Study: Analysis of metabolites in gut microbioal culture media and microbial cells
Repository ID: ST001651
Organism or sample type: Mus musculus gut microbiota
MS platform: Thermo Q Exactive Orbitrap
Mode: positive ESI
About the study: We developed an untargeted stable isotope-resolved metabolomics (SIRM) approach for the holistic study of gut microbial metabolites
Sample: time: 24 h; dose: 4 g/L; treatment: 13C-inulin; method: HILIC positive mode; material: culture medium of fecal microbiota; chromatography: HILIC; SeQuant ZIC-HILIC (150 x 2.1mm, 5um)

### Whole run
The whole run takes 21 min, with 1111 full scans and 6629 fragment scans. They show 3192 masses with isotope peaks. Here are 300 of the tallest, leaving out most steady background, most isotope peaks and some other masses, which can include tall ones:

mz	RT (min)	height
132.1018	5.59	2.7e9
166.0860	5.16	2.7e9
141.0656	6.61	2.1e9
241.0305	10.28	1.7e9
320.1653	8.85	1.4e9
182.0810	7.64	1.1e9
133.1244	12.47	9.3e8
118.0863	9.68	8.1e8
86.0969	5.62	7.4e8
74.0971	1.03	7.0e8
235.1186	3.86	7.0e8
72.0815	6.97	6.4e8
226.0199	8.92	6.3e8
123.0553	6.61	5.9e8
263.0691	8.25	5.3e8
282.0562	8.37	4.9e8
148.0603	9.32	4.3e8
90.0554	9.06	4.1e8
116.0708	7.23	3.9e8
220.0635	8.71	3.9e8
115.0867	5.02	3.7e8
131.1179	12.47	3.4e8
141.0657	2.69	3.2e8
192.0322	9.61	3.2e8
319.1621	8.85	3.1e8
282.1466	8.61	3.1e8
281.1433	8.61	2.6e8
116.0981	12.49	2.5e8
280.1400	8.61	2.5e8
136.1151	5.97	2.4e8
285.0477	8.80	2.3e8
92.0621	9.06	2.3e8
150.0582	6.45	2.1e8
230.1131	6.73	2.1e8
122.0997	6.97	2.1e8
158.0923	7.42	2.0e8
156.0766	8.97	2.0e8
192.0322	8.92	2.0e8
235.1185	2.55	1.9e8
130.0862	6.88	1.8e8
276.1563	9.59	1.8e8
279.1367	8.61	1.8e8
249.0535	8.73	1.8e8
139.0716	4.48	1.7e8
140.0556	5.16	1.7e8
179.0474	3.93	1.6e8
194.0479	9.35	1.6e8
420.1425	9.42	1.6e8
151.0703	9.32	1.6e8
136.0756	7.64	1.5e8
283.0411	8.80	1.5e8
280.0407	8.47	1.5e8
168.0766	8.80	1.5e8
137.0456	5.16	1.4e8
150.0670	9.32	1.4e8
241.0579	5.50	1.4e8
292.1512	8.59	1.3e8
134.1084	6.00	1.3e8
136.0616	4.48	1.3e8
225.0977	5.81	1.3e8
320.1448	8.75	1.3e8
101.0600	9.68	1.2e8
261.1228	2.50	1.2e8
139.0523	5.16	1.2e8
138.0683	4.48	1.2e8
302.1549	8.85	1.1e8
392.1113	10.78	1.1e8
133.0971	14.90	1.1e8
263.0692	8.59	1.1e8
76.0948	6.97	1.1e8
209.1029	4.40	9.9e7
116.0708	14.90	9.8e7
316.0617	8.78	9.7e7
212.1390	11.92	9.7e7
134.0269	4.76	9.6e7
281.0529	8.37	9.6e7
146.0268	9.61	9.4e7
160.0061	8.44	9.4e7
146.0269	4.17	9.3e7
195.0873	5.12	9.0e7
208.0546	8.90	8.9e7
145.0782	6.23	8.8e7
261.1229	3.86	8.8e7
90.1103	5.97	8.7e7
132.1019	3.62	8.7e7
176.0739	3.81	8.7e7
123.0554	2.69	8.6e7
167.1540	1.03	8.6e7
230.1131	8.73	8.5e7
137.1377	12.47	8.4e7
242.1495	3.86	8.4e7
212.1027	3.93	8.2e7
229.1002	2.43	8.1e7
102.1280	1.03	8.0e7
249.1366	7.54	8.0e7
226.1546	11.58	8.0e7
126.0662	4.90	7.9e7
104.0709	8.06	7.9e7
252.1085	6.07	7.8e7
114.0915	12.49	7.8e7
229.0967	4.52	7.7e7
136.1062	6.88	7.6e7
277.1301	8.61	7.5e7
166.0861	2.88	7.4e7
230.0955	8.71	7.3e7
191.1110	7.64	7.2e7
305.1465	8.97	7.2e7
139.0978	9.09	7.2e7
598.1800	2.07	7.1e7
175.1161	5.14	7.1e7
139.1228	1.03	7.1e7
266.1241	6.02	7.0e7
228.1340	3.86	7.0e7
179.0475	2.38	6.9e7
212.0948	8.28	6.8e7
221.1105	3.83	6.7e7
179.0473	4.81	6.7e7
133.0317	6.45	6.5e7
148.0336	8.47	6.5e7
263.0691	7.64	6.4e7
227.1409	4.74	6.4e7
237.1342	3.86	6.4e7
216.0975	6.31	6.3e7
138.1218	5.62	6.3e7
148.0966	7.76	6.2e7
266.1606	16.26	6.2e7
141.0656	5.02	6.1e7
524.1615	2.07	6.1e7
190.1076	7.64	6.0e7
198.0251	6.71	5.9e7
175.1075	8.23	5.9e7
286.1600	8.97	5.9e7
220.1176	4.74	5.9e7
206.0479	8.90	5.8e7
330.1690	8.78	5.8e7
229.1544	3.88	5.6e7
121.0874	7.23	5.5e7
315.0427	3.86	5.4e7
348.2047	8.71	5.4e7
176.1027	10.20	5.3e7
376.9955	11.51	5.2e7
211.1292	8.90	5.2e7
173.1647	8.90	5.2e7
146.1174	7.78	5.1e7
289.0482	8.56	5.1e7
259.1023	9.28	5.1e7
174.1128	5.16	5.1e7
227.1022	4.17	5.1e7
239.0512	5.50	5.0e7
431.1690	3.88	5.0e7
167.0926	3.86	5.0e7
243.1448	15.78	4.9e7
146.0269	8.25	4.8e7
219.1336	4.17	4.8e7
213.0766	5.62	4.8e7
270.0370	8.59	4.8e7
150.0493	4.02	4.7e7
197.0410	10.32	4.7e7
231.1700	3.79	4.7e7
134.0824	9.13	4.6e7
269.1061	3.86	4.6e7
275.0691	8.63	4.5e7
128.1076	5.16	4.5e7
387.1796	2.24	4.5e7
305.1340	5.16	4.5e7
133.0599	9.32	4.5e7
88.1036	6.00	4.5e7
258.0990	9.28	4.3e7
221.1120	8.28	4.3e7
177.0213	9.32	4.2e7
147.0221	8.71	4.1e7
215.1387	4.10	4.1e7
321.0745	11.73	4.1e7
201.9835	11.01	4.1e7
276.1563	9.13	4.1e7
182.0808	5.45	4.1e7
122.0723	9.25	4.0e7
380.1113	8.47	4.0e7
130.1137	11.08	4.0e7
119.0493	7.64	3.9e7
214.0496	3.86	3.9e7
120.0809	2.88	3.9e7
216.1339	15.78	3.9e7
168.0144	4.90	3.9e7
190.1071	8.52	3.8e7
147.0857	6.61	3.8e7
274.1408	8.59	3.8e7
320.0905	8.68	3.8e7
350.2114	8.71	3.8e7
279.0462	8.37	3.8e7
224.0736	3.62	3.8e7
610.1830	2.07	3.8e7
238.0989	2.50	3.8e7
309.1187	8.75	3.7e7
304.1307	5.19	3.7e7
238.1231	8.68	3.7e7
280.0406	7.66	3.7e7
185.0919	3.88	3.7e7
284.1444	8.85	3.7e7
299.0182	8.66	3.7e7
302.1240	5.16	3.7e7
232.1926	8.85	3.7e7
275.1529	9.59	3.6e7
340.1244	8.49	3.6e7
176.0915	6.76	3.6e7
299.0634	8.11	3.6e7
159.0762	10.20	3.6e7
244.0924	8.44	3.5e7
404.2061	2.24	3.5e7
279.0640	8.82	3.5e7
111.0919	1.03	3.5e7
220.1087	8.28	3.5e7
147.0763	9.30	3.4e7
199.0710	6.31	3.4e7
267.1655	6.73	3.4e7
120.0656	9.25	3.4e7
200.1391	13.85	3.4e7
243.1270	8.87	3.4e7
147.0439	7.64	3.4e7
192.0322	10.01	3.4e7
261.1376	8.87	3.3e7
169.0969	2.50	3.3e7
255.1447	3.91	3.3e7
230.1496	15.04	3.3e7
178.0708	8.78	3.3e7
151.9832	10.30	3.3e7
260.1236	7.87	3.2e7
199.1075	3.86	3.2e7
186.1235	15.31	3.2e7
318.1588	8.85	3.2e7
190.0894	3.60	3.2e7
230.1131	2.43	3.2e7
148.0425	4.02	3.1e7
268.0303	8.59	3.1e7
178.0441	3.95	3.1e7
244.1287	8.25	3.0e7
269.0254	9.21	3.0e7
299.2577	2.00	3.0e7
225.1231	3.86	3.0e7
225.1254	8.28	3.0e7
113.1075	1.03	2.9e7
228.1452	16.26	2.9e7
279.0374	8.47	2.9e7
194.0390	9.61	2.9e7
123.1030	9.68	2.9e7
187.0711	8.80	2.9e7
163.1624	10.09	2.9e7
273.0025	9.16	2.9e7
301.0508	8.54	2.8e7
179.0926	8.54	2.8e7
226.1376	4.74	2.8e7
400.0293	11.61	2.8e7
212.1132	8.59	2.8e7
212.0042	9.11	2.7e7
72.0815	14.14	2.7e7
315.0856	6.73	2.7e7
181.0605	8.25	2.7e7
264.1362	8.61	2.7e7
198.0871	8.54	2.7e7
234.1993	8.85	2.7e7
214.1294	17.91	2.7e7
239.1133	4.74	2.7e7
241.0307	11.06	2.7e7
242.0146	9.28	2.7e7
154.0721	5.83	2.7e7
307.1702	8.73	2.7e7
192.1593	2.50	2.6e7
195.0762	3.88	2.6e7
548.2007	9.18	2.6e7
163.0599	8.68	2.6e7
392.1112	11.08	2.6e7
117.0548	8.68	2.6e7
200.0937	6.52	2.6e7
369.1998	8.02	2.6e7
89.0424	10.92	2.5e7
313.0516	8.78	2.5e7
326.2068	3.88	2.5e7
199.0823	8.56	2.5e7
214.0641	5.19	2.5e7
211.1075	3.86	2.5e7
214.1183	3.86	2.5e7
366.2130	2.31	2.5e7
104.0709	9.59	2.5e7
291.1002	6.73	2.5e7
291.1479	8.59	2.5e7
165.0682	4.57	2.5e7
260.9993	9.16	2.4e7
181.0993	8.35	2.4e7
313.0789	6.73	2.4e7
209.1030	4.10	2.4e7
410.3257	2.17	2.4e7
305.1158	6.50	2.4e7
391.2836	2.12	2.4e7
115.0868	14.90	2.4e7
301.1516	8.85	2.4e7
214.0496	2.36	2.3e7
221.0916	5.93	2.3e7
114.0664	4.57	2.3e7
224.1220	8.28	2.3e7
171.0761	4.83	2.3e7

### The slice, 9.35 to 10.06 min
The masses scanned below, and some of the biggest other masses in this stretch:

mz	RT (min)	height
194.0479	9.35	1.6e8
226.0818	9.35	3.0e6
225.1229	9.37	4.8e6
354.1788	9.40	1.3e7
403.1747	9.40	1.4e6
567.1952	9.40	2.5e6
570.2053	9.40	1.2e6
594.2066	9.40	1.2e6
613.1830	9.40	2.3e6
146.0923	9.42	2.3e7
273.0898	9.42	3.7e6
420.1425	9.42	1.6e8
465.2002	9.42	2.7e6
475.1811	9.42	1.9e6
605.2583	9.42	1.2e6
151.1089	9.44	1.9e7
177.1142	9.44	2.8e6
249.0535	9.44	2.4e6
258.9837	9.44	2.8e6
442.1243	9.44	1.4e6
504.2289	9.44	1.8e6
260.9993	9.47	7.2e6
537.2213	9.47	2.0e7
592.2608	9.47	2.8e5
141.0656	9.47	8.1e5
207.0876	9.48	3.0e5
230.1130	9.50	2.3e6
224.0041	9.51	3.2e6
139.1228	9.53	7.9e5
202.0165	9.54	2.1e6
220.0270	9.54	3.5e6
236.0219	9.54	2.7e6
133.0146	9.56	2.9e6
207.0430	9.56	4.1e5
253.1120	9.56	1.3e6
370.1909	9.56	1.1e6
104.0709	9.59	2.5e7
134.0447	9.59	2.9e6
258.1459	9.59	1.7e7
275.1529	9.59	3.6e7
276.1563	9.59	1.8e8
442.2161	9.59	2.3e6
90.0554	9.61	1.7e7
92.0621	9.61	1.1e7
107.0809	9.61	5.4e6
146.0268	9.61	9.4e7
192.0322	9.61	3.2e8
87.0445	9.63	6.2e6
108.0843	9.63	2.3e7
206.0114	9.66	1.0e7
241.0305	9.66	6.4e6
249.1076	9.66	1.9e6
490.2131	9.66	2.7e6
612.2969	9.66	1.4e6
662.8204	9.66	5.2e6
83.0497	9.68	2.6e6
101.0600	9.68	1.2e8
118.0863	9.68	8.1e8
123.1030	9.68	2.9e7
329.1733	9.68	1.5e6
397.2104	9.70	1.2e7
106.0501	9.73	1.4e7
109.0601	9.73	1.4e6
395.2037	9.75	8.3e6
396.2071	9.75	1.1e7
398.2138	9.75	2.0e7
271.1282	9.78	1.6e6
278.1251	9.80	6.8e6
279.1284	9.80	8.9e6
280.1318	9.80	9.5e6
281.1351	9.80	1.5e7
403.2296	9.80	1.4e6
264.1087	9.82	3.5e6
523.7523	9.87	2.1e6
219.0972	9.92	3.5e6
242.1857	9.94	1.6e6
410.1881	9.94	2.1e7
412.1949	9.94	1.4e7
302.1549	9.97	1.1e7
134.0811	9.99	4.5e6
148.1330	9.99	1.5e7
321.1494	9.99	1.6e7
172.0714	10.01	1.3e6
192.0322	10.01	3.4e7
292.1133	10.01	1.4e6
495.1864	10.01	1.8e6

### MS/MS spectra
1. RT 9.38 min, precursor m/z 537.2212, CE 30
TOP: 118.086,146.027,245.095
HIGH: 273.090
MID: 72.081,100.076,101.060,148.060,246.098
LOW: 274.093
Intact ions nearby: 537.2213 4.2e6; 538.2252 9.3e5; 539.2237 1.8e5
By mass alone: 118.086 C5H12NO2+, 101.060 C5H9O2+, 100.076 C5H10NO+, 72.081 C4H10N+. Candidate ion formulas, none certain: C21H37N4O10S+ 0.12. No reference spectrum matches.

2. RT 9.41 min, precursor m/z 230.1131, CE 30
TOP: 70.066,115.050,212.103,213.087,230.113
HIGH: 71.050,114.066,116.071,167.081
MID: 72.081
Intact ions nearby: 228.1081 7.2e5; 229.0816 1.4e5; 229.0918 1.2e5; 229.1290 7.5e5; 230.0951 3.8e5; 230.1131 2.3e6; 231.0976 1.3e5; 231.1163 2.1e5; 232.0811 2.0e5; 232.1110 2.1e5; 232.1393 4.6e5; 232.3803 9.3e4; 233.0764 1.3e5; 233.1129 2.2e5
Ion C9H16N3O4+, likely [M+H]+ of C9H15N3O4; structure open. Class: Carboxylic acids and derivatives.
Fragment ions:
  230.113 C9H16N3O4+ precursor
  213.087 C9H13N2O4+ (NH3 lost)
  212.103 C9H14N3O3+ (H2O lost)
  167.081 C8H11N2O2+ (CH5NO2 lost)
  116.071 C5H10NO2+
  115.050 C4H7N2O2+
  114.066 C4H8N3O+
  72.081 C4H10N+
  71.050 C4H7O+
  70.066 C4H8N+

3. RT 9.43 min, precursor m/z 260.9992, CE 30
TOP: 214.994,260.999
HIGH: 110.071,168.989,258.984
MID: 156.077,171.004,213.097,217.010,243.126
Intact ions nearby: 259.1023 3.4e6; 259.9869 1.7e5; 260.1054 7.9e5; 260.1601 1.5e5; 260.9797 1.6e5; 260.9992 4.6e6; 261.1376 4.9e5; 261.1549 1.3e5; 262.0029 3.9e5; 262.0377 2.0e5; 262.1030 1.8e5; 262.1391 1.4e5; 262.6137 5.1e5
Mass differences fit CO2 to 217.010, CH2O2 to 214.994. No formula scored well. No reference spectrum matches.

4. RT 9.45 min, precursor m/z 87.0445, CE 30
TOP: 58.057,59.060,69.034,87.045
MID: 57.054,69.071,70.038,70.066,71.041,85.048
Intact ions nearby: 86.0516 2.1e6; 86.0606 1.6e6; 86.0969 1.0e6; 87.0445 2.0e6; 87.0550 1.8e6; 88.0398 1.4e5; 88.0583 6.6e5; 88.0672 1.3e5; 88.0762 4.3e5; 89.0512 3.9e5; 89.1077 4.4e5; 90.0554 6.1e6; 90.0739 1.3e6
Mass differences fit H2O to 69.034. By mass alone: 69.034 C4H5O+. No formula scored well. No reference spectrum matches.

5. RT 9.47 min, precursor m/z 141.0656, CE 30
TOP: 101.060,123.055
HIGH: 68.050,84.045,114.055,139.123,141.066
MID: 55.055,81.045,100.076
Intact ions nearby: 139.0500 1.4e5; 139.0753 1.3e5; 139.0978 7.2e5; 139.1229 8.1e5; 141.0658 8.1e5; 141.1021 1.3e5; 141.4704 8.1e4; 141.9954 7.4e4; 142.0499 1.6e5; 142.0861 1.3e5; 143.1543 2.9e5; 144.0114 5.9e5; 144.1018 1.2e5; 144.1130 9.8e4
Ion C6H9N2O2+, likely [M+H]+ of C6H8N2O2; structure open.
Candidates for C6H8N2O2 [M+H]+, with the chance of each:
  imidazole propionate, O=C(O)CCc1c[nH]cn1, p=18%
  something else, p=82%
Fragment ions:
  141.066 C6H9N2O2+ precursor
  123.055 C6H7N2O+ (H2O lost)
  114.055 C5H8NO2+ (HCN lost)
  101.060 C5H9O2+ (CN2 lost)
  84.045 C4H6NO+ (C2H3NO lost)
  81.045 C4H5N2+ (C2H4O2 lost)
  68.050 C4H6N+ (C2H3NO2 lost)
  55.055 C4H7+ (C2H2N2O2 lost)

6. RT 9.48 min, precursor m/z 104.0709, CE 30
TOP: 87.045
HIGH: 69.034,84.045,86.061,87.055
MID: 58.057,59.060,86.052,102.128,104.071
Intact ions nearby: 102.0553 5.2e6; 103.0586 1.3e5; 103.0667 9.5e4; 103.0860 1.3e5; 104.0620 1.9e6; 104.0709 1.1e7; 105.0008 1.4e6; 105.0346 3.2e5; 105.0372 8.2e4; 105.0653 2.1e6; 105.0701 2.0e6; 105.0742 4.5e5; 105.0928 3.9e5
Ion C4H10NO2+, likely [M+H]+ of C4H9NO2; structure open.
Candidates for C4H9NO2 [M+H]+, with the chance of each:
  gamma-Aminobutyric acid, NCCCC(=O)O, p=35%
  something else, p=65%
Fragment ions:
  104.071 C4H10NO2+ precursor
  87.045 C4H7O2+ (NH3 lost)
  86.061 C4H8NO+ (H2O lost)
  69.034 C4H5O+ (H2O + NH3 lost)

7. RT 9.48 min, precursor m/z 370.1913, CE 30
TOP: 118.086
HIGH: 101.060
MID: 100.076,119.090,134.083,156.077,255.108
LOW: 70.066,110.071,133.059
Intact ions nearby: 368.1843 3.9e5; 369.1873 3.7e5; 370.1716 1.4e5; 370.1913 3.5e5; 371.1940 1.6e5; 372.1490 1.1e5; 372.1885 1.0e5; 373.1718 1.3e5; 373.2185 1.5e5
By mass alone: 156.077 C6H10N3O2+, 118.086 C5H12NO2+, 101.060 C5H9O2+, 100.076 C5H10NO+. No formula scored well. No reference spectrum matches.

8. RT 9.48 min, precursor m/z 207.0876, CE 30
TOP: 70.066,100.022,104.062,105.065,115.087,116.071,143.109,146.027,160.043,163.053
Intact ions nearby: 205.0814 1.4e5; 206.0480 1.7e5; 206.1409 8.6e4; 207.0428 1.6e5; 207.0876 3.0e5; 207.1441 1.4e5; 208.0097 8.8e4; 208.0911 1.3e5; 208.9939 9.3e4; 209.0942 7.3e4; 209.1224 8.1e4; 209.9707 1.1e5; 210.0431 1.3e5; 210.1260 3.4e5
By mass alone: 115.087 C5H11N2O+, 105.065 C3H9N2O2+. No formula scored well. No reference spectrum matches.

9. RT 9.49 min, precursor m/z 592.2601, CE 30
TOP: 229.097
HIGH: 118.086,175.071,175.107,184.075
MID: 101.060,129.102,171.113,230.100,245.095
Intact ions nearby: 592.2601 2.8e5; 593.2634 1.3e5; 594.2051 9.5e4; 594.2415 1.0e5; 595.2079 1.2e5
By mass alone: 129.102 C6H13N2O+, 118.086 C5H12NO2+, 101.060 C5H9O2+. Candidate ion formulas, none certain: C27H38N5O10+ 0.08. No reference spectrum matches.

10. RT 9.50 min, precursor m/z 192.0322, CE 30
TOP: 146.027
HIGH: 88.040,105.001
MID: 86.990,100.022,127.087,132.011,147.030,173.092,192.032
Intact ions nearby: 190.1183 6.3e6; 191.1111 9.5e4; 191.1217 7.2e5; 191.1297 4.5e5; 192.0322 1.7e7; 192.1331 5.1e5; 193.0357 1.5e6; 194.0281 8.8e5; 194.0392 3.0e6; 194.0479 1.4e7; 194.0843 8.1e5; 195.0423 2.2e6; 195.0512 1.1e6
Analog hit: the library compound | O=C(O)CC(NCCS)C(=O)O | [M+H]+ | delta -2.0157 | -H2. So [M+H]+ of C6H9NO4S. Likely change: two fewer hydrogens (one more ring or double bond). The formula is firmer than the structure.
Fragment ions:
  192.032 C6H10NO4S+ precursor
  146.027 C5H8NO2S+ (CH2O2 lost)
  105.001 C3H5O2S+ (C3H5NO2 lost)
  100.022 C4H6NS+ (C2H4O4 lost)
  88.040 C3H6NO2+
  86.990 C3H3OS+

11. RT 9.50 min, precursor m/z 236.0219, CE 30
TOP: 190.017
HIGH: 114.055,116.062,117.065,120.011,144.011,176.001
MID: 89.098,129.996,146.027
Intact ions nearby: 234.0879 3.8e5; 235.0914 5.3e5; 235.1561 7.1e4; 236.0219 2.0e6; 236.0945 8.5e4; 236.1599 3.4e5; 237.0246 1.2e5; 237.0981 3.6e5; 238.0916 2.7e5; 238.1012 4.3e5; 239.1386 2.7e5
Ion C7H10NO6S+, likely [M+H]+ of C7H9NO6S; structure open. Class: Carboxylic acids and derivatives.
Fragment ions:
  190.017 C6H8NO4S+ (CH2O2 lost)
  176.001 C5H6NO4S+ (C2H4O2 lost)
  146.027 C5H8NO2S+ (C2H2O4 lost)
  144.011 C5H6NO2S+ (C2H4O4 lost)
  129.996 C4H4NO2S+
  120.011 C3H6NO2S+
  114.055 C5H8NO2+

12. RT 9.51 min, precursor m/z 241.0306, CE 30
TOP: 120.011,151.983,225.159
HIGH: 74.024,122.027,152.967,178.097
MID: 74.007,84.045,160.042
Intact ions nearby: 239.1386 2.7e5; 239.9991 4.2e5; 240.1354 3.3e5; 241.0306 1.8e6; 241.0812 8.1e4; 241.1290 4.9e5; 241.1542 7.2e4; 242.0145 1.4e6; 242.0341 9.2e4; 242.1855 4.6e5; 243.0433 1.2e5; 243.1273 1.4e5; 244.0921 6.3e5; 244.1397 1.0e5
Likely Cystine, NC(CSSCC(N)C(=O)O)C(=O)O or a close isomer (C6H12N2O4S2, [M+H]+). Class: Carboxylic acids and derivatives.
Candidates for C6H12N2O4S2 [M+H]+, with the chance of each:
  Cystine, NC(CSSCC(N)C(=O)O)C(=O)O, p=35%
  something else, p=65%
Fragment ions:
  160.042 C6H10NO2S+ (H3NO2S lost)
  152.967 C3H5O3S2+ (C3H8N2O lost)
  151.983 C3H6NO2S2+ (C3H7NO2 lost)
  122.027 C3H8NO2S+
  120.011 C3H6NO2S+
  84.045 C4H6NO+
  74.024 C2H4NO2+
  74.007 C2H4NS+

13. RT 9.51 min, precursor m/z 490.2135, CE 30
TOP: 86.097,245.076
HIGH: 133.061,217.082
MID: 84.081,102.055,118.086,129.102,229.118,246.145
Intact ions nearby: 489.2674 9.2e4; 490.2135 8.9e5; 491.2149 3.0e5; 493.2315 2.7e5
Probably not a sample metabolite as such: magnesium adduct ion, MgC18H34N4O10+.

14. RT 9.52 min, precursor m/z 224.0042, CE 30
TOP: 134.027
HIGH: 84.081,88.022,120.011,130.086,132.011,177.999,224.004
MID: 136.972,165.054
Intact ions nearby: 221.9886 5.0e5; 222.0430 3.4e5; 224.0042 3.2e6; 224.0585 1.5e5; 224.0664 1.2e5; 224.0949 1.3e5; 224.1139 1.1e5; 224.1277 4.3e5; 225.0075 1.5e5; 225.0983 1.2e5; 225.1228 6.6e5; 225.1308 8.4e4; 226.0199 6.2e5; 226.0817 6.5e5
Ion C6H10NO4S2+, likely [M+H]+ of C6H9NO4S2; structure open. Class: Carboxylic acids and derivatives.
Candidates for C6H11NO5S2 [M+H-H2O]+, with the chance of each:
  3-Mercaptolactate-cysteine disulfide, NC(CSSCC(O)C(=O)O)C(=O)O, p=14%
  something else, p=86%
Fragment ions:
  224.004 C6H10NO4S2+ precursor
  177.999 C5H8NO2S2+ (CH2O2 lost)
  136.972 C3H5O2S2+ (C3H5NO2 lost)
  134.027 C4H8NO2S+ (C2H2O2S lost)
  132.011 C4H6NO2S+ (C2H4O2S lost)
  120.011 C3H6NO2S+
  88.022 C3H6NS+
  84.081 C5H10N+

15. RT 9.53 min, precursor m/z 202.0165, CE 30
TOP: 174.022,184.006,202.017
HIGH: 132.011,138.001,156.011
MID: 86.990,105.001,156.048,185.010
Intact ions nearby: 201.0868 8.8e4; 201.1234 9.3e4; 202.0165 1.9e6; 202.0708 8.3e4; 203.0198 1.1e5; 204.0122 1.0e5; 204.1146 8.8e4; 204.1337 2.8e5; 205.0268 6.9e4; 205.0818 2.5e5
Tentative composition C7H8NO4S+.
Fragment ions:
  202.017 C7H8NO4S+ precursor
  184.006 C7H6NO3S+ (H2O lost)
  174.022 C6H8NO3S+ (CO lost)
  156.011 C6H6NO2S+ (CH2O2 lost)
  138.001 C6H4NOS+ (CH2O2 + H2O lost)
  132.011 C4H6NO2S+ (C3H2O2 lost)
  105.001 C3H5O2S+ (C4H3NO2 lost)
  86.990 C3H3OS+

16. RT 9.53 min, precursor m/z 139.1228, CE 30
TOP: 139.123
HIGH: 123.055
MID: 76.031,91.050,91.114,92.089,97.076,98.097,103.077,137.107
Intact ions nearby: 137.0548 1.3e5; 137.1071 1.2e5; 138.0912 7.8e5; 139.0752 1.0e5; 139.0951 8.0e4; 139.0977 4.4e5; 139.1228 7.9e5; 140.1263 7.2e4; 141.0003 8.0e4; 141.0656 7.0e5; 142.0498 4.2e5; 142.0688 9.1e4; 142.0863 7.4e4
Tentative composition C8H15N2+.

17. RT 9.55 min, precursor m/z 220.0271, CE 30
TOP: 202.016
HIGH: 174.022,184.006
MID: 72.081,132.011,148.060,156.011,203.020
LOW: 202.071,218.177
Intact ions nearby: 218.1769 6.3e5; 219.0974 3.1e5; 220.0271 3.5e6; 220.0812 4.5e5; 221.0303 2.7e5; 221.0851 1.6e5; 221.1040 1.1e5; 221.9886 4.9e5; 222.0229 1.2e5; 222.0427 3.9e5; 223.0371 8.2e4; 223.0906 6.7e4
Composition C7H10NO5S+; not identified further. Class: Carboxylic acids and derivatives.
Candidates for C7H9NO5S [M+H]+, with the chance of each:
  O=C(O)CC1SCC(C(=O)O)NC1=O (in silico), p=9%
  O=C(O)C=CC(=O)NC(CS)C(=O)O (in silico), p=4%
  something else, p=87%
Fragment ions:
  202.016 C7H8NO4S+ (H2O lost)
  184.006 C7H6NO3S+ (2 H2O lost)
  174.022 C6H8NO3S+ (CH2O2 lost)
  156.011 C6H6NO2S+ (CH2O2 + H2O lost)
  148.060 C5H10NO4+ (C2OS lost)
  132.011 C4H6NO2S+ (C3H4O3 lost)
  72.081 C4H10N+

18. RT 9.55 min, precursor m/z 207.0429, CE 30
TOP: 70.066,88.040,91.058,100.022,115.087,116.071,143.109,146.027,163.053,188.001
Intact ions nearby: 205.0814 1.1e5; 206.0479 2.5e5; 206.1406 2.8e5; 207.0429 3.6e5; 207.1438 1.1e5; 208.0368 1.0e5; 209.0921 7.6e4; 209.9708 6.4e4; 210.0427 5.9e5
Tentative composition C6H11N2O4S+.
Fragment ions:
  163.053 C5H11N2O2S+ (CO2 lost)
  146.027 C5H8NO2S+ (CH3NO2 lost)
  116.071 C5H10NO2+ (CHNO2S lost)
  115.087 C5H11N2O+ (CO3S lost)
  100.022 C4H6NS+
  91.058 C4H11S+
  88.040 C3H6NO2+
  70.066 C4H8N+

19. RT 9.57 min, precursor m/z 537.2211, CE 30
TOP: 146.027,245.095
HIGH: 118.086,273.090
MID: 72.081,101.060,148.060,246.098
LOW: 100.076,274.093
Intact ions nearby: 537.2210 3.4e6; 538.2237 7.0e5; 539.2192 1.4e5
By mass alone: 118.086 C5H12NO2+, 101.060 C5H9O2+, 72.081 C4H10N+. Candidate ion formulas, none certain: C21H37N4O10S+ 0.14. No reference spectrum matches.

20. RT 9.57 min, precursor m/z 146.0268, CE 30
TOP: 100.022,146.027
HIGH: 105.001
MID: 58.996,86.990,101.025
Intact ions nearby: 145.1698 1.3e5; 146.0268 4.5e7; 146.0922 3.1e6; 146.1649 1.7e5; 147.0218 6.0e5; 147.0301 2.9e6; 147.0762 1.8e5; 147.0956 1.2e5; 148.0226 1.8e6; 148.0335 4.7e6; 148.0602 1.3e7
Comes out with scan 10, which has this ion among its fragments, so it may be a piece broken off in the ion source. From this scan alone: Composition C5H8NO2S+; not identified further. Class: Carboxylic acids and derivatives.
Fragment ions:
  146.027 C5H8NO2S+ precursor
  105.001 C3H5O2S+ (C2H3N lost)
  100.022 C4H6NS+ (CH2O2 lost)
  86.990 C3H3OS+ (C2H5NO lost)
  58.996 C2H3S+ (C3H5NO2 lost)

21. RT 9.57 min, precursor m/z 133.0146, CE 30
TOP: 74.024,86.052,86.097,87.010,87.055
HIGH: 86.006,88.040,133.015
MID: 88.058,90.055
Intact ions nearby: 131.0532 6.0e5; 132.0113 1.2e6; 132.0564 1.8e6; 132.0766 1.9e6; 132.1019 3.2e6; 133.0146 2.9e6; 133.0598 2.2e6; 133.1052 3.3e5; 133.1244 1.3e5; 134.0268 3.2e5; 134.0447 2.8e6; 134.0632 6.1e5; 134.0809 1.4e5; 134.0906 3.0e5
Mass differences fit CH2O2 to 87.010. No formula scored well. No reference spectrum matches.

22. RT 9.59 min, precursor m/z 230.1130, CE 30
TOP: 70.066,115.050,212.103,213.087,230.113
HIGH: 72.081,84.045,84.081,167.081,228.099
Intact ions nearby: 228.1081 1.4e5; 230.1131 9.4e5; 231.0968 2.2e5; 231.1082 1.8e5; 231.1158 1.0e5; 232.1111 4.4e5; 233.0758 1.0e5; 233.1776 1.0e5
Ion C9H16N3O4+, likely [M+H]+ of C9H15N3O4; structure open. Class: Carboxylic acids and derivatives.
Fragment ions:
  230.113 C9H16N3O4+ precursor
  213.087 C9H13N2O4+ (NH3 lost)
  212.103 C9H14N3O3+ (H2O lost)
  167.081 C8H11N2O2+ (CH5NO2 lost)
  115.050 C4H7N2O2+
  84.081 C5H10N+
  84.045 C4H6NO+
  72.081 C4H10N+
  70.066 C4H8N+

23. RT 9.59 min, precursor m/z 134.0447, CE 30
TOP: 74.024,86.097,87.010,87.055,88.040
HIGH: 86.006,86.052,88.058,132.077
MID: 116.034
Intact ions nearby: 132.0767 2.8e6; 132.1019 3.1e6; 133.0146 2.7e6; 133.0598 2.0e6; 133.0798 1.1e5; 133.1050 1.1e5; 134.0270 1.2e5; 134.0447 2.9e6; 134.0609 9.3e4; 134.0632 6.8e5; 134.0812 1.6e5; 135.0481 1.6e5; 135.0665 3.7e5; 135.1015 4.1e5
Tentative composition C4H8NO4+. The call may need more than this one scan. Much of the strong signal is not assigned to this ion.

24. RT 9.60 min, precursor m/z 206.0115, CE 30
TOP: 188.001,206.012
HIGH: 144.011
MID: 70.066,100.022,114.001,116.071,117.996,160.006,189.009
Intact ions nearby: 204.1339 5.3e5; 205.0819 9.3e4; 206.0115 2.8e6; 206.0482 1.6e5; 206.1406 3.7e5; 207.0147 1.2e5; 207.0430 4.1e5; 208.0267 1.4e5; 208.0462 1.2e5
Ion C6H8NO5S+, likely [M+H]+ of C6H7NO5S; structure open. Class: Carboxylic acids and derivatives.
Candidates for C6H7NO5S [M+H]+, with the chance of each:
  O=C(O)C1=NC(C(=O)O)CS(=O)C1 (in silico), p=20%
  something else, p=80%
Fragment ions:
  206.012 C6H8NO5S+ precursor
  188.001 C6H6NO4S+ (H2O lost)
  160.006 C5H6NO3S+ (CH2O2 lost)
  144.011 C5H6NO2S+ (CH2O3 lost)
  117.996 C3H4NO2S+ (C3H4O3 lost)
  114.001 C4H4NOS+ (C2H4O4 lost)
  100.022 C4H6NS+
  70.066 C4H8N+

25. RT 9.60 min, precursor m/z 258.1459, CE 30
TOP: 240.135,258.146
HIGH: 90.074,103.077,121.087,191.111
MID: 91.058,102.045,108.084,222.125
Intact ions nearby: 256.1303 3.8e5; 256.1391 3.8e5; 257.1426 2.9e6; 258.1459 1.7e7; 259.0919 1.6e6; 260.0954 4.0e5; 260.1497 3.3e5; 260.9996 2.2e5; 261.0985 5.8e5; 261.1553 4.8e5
Mass differences fit H2O to 240.135, 2 H2O to 222.125. No formula scored well. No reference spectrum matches.

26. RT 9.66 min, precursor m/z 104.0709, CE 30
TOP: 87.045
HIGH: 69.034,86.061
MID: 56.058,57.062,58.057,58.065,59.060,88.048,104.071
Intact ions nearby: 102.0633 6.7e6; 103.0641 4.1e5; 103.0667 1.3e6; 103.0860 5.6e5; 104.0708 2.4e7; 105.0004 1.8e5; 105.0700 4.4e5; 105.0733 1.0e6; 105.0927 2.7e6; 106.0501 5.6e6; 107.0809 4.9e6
Ion C4H10NO2+, likely [M+H]+ of C4H9NO2; structure open.
Candidates for C4H9NO2 [M+H]+, with the chance of each:
  gamma-Aminobutyric acid, NCCCC(=O)O, p=36%
  something else, p=64%
Fragment ions:
  104.071 C4H10NO2+ precursor
  87.045 C4H7O2+ (NH3 lost)
  86.061 C4H8NO+ (H2O lost)
  69.034 C4H5O+ (H2O + NH3 lost)
  58.065 C3H8N+ (CH2O2 lost)

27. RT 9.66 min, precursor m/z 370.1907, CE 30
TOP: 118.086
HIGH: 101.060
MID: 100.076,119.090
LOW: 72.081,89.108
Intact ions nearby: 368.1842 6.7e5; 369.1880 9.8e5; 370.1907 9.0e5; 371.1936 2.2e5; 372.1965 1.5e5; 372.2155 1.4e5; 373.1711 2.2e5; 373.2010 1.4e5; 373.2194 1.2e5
By mass alone: 118.086 C5H12NO2+, 101.060 C5H9O2+, 100.076 C5H10NO+. No formula scored well. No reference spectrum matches.

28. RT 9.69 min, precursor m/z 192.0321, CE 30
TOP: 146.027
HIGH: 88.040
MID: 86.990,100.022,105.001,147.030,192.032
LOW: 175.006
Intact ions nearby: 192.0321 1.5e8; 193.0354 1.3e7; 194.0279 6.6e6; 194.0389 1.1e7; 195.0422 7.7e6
[M+H]+ of C6H9NO4S; best candidate, uncertain: 2-methyl-1,3-thiazolidine-2,4-dicarboxylic acid, CC1(C(=O)O)NC(C(=O)O)CS1. Class: Carboxylic acids and derivatives.
Candidates for C6H9NO4S [M+H]+, with the chance of each:
  2-methyl-1,3-thiazolidine-2,4-dicarboxylic acid, CC1(C(=O)O)NC(C(=O)O)CS1, p=50%
  2-(carboxymethyl)-1,3-thiazolidine-4-carboxylic acid, O=C(O)CC1NC(C(=O)O)CS1, p=8%
  2-methyl-1,3-thiazolidine-2,5-dicarboxylic acid, CC1(C(=O)O)NCC(C(=O)O)S1, p=5%
  thiomorpholine-3,5-dicarboxylic acid, O=C(O)C1CSCC(C(=O)O)N1, p=4%
  something else, p=33%
Fragment ions:
  192.032 C6H10NO4S+ precursor
  146.027 C5H8NO2S+ (CH2O2 lost)
  105.001 C3H5O2S+ (C3H5NO2 lost)
  100.022 C4H6NS+ (C2H4O4 lost)
  88.040 C3H6NO2+
  86.990 C3H3OS+

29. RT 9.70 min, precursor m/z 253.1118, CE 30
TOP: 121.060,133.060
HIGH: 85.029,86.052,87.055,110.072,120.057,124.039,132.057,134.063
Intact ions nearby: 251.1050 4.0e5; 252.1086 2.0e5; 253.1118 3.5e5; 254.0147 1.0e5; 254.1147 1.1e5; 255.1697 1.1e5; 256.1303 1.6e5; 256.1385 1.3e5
By mass alone: 110.072 C5H8N3+, 87.055 C3H7N2O+. No formula scored well. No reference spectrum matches.

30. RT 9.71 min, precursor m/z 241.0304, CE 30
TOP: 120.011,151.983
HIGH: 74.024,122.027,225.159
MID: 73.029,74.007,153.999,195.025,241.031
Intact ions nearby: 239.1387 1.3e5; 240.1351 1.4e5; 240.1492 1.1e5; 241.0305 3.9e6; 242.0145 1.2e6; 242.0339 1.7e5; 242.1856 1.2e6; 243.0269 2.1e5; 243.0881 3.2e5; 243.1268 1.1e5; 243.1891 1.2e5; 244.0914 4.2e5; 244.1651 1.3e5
Likely Cystine, NC(CSSCC(N)C(=O)O)C(=O)O or a close isomer (C6H12N2O4S2, [M+H]+). Class: Carboxylic acids and derivatives.
Candidates for C6H12N2O4S2 [M+H]+, with the chance of each:
  Cystine, NC(CSSCC(N)C(=O)O)C(=O)O, p=37%
  something else, p=63%
Fragment ions:
  241.031 C6H13N2O4S2+ precursor
  195.025 C5H11N2O2S2+ (CH2O2 lost)
  153.999 C3H8NO2S2+ (C3H5NO2 lost)
  151.983 C3H6NO2S2+ (C3H7NO2 lost)
  122.027 C3H8NO2S+
  120.011 C3H6NO2S+
  74.024 C2H4NO2+
  74.007 C2H4NS+
  73.029 C3H5O2+

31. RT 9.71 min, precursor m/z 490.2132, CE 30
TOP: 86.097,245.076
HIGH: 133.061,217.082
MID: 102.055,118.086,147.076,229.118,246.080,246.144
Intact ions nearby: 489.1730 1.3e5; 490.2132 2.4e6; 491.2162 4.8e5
Probably not a sample metabolite as such: magnesium adduct ion, MgC18H34N4O10+.

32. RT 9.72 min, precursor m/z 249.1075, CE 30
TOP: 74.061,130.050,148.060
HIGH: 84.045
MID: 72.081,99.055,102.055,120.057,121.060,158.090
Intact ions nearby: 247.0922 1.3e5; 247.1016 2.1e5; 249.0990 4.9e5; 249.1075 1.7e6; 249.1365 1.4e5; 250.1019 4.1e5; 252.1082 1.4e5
Ion C9H17N2O6+, likely [M+H]+ of C9H16N2O6; structure open. Class: Carboxylic acids and derivatives.
Candidates for C9H16N2O6 [M+H]+, with the chance of each:
  Thr-Glu, CC(O)C(N)C(=O)NC(CCC(=O)O)C(=O)O, p=14%
  something else, p=86%
Fragment ions:
  148.060 C5H10NO4+
  130.050 C5H8NO3+
  121.060 C3H9N2O3+
  120.057 C8H8O+•
  102.055 C4H8NO2+
  99.055 C4H7N2O+
  84.045 C4H6NO+
  74.061 C3H8NO+
  72.081 C4H10N+

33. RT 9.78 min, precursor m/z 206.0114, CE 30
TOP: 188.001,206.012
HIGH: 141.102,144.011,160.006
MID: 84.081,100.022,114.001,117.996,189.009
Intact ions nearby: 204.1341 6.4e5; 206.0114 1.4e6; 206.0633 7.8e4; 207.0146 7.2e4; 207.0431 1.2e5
Ion C6H8NO5S+, likely [M+H]+ of C6H7NO5S; structure open. Class: Carboxylic acids and derivatives.
Candidates for C6H7NO5S [M+H]+, with the chance of each:
  O=C(O)C1=NC(C(=O)O)CS(=O)C1 (in silico), p=20%
  something else, p=80%
Fragment ions:
  206.012 C6H8NO5S+ precursor
  188.001 C6H6NO4S+ (H2O lost)
  160.006 C5H6NO3S+ (CH2O2 lost)
  144.011 C5H6NO2S+ (CH2O3 lost)
  117.996 C3H4NO2S+ (C3H4O3 lost)
  114.001 C4H4NOS+ (C2H4O4 lost)
  100.022 C4H6NS+

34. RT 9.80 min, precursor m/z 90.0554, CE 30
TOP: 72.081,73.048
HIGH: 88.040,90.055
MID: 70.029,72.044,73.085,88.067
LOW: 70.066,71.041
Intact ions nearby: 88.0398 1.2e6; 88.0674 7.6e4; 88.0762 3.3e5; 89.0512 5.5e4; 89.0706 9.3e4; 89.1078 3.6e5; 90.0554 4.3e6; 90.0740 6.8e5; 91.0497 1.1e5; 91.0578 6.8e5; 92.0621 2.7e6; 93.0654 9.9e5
Mass differences fit H2O to 72.044. By mass alone: 88.040 C3H6NO2+, 72.044 C3H6NO+. No formula scored well. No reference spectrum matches.

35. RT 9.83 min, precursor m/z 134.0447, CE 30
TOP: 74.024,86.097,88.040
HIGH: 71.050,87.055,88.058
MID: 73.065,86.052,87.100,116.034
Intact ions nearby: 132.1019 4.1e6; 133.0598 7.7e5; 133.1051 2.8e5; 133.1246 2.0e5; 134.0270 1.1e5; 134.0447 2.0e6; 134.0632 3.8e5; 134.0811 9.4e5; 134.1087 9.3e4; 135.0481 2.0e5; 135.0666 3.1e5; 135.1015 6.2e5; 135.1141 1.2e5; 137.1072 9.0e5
Tentative composition C4H8NO4+. The call may need more than this one scan. Much of the strong signal is not assigned to this ion.

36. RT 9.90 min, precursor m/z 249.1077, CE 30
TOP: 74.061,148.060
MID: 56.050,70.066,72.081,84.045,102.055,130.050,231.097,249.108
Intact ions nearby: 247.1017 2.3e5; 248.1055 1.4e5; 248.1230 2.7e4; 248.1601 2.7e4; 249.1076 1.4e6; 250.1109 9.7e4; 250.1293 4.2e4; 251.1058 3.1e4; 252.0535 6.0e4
Tentatively Thr-Glu, CC(O)C(N)C(=O)NC(CCC(=O)O)C(=O)O or a related isomer (C9H16N2O6, [M+H]+). Class: Carboxylic acids and derivatives.
Fragment ions:
  249.108 C9H17N2O6+ precursor
  231.097 C9H15N2O5+ (H2O lost)
  148.060 C5H10NO4+
  130.050 C5H8NO3+
  102.055 C4H8NO2+
  84.045 C4H6NO+
  74.061 C3H8NO+
  72.081 C4H10N+
  70.066 C4H8N+
  56.050 C3H6N+

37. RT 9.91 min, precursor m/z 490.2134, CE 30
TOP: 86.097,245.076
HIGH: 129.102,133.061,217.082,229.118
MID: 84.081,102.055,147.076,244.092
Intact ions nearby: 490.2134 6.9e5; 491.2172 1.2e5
Probably not a sample metabolite as such: magnesium adduct ion, MgC18H34N4O10+.

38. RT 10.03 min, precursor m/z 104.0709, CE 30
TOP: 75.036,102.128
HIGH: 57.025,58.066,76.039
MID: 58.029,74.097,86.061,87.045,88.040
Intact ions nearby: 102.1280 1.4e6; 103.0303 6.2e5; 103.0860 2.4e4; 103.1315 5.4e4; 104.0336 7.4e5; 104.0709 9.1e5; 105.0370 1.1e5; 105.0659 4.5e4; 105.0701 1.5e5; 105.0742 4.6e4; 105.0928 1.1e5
Composition C4H10NO2+; not identified further. Much of the strong signal is not assigned to this ion.

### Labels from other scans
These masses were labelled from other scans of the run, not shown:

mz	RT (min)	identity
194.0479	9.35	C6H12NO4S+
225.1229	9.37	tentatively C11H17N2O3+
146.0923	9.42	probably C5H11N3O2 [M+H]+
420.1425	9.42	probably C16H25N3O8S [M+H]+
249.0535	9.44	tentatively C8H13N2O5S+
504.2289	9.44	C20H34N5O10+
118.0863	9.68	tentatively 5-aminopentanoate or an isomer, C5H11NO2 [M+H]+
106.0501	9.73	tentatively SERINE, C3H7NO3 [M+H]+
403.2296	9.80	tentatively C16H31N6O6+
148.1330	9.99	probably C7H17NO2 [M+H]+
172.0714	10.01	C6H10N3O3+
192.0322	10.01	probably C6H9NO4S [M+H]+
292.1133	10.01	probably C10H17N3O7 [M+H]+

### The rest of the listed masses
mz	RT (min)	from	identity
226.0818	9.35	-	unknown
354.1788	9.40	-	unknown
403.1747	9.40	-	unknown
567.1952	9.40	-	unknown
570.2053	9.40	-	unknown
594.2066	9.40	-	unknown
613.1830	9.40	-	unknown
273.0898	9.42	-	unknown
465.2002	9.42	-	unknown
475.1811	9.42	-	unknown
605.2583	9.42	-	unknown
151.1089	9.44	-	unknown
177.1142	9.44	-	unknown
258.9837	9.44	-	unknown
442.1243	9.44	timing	probably [M+Na]+ of the molecule that gives 420.1425 (C16H25N3O8S)
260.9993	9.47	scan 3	unknown
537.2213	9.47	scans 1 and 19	unknown
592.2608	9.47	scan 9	unknown
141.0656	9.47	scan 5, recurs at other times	probably C6H8N2O2 [M+H]+ (perhaps background, or a peak's tail)
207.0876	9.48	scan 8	unknown
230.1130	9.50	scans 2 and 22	probably C9H15N3O4 [M+H]+
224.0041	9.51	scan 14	probably C6H9NO4S2 [M+H]+
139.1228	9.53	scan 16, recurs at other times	tentatively C8H15N2+ (perhaps background, or a peak's tail)
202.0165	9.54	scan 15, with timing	C7H8NO4S+, probably an in-source fragment of the molecule that gives 220.0270 (C7H10NO5S+)
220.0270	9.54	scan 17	C7H10NO5S+
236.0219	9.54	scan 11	probably C7H9NO6S [M+H]+
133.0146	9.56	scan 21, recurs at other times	unknown (perhaps background, or a peak's tail)
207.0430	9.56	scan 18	tentatively C6H11N2O4S+
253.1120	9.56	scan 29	unknown
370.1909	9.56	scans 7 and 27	unknown
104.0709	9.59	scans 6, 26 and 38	probably C4H9NO2 [M+H]+
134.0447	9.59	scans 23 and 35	tentatively C4H8NO4+ (the spectrum may be mixed)
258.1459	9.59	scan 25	unknown
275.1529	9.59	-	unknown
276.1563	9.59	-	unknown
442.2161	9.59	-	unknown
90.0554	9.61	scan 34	unknown
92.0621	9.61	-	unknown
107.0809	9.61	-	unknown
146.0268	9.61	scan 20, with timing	C5H8NO2S+, probably an in-source fragment of the molecule that gives 192.0322 (C6H9NO4S)
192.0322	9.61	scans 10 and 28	tentatively 2-methyl-1,3-thiazolidine-2,4-dicarboxylic acid, C6H9NO4S [M+H]+
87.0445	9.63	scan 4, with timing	probably [M+H-NH3]+ of the molecule that gives 104.0709 (C4H9NO2)
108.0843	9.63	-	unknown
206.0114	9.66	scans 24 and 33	probably C6H7NO5S [M+H]+
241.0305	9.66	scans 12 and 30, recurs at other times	likely Cystine or an isomer, C6H12N2O4S2 [M+H]+ (perhaps background, or a peak's tail)
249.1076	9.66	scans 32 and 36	tentatively Thr-Glu or an isomer, C9H16N2O6 [M+H]+
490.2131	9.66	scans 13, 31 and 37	probably a magnesium adduct ion
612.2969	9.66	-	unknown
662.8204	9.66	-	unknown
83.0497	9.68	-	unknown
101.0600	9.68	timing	probably [M+H-NH3]+ of the molecule that gives 118.0863 (tentatively 5-aminopentanoate or an isomer)
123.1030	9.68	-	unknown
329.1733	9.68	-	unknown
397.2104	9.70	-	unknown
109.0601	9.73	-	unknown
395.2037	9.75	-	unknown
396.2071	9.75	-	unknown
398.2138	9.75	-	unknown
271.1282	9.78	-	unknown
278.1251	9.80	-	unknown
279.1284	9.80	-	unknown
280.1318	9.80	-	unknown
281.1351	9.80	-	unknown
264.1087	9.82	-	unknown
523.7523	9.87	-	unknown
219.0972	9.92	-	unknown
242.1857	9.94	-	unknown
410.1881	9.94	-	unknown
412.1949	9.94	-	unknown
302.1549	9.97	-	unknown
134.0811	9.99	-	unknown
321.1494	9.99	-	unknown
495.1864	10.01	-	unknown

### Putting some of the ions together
- At 9.42 min, 2 masses probably come from one molecule, C16H25N3O8S: 420.1425 [M+H]+ and 442.1243 [M+Na]+.
- At 9.59 min, 2 masses probably come from one molecule, C4H9NO2: 104.0709 [M+H]+ and 87.0445 [M+H-NH3]+.
- At 9.61 min, 2 masses probably come from one molecule, tentatively 2-methyl-1,3-thiazolidine-2,4-dicarboxylic acid (C6H9NO4S): 192.0322 [M+H]+ and 146.0268 fragment.
- At 9.68 min, 2 masses probably come from one molecule, tentatively 5-aminopentanoate or an isomer (C5H11NO2): 118.0863 [M+H]+ and 101.0600 [M+H-NH3]+.